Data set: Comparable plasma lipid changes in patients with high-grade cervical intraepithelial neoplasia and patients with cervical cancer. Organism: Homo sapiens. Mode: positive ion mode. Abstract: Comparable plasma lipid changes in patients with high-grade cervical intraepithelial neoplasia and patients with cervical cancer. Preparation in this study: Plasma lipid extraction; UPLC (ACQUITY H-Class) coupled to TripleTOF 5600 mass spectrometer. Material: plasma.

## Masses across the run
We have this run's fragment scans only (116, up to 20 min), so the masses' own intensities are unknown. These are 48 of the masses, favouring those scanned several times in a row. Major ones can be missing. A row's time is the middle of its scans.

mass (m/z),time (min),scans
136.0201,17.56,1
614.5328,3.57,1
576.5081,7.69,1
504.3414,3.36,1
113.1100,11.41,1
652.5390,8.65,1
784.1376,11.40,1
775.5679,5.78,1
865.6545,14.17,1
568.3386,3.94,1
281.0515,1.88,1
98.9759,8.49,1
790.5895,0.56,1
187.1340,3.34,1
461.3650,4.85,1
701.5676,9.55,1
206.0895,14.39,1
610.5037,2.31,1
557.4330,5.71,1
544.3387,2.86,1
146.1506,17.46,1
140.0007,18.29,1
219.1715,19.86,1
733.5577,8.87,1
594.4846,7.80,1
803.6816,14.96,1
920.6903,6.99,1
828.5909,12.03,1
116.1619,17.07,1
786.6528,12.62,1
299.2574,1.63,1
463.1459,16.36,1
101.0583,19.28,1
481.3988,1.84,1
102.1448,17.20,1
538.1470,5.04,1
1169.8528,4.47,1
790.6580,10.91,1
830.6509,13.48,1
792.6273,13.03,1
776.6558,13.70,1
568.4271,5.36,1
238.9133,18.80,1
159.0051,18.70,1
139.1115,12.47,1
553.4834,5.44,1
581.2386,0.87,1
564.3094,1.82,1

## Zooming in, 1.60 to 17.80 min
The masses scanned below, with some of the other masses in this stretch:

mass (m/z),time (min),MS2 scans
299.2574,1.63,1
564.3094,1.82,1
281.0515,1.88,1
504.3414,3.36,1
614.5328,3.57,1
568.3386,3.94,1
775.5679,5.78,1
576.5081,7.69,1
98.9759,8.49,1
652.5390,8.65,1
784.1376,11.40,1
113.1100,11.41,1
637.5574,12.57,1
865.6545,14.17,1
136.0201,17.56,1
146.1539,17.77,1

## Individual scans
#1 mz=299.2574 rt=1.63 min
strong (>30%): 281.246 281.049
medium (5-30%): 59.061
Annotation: Tentatively FA 18:1+1O, CCCCCCCCC1OC1CCCCCCCC(=O)O (C18H34O3, [M+H]+).

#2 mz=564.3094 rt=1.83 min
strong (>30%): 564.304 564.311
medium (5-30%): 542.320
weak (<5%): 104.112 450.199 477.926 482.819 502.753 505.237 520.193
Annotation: Ion formula probably C28H48NNaO7P+. Another ion of the same compound would help confirm this.

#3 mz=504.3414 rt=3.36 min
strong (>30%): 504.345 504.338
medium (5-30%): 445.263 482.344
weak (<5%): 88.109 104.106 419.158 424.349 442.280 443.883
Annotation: Ion formula probably C24H52NNaO6P+.

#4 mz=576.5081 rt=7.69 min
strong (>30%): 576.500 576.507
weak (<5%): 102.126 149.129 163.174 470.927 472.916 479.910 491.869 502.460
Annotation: Likely inorganic or metal-containing ion.

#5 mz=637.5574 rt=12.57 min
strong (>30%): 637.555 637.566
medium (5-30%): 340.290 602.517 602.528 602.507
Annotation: Ion formula probably C39H74NO5+. The selected precursor is its M+1 isotope peak.

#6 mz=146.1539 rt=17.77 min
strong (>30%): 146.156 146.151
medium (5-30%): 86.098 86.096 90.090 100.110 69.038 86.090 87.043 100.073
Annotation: Ion formula C8H20NO+; adduct and structure open.

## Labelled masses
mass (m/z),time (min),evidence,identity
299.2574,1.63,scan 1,"tentatively FA 18:1+1O, C18H34O3 [M+H]+"
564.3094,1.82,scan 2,tentatively C28H48NNaO7P+
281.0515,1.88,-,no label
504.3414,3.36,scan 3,tentatively C24H52NNaO6P+
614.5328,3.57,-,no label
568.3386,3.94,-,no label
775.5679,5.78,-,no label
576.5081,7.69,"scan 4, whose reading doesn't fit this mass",no label
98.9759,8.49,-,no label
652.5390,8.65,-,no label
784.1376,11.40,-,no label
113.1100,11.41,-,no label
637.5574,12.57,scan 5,perhaps an isotope peak of C39H74NO5+
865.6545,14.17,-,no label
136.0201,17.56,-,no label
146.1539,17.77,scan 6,probably C8H20NO+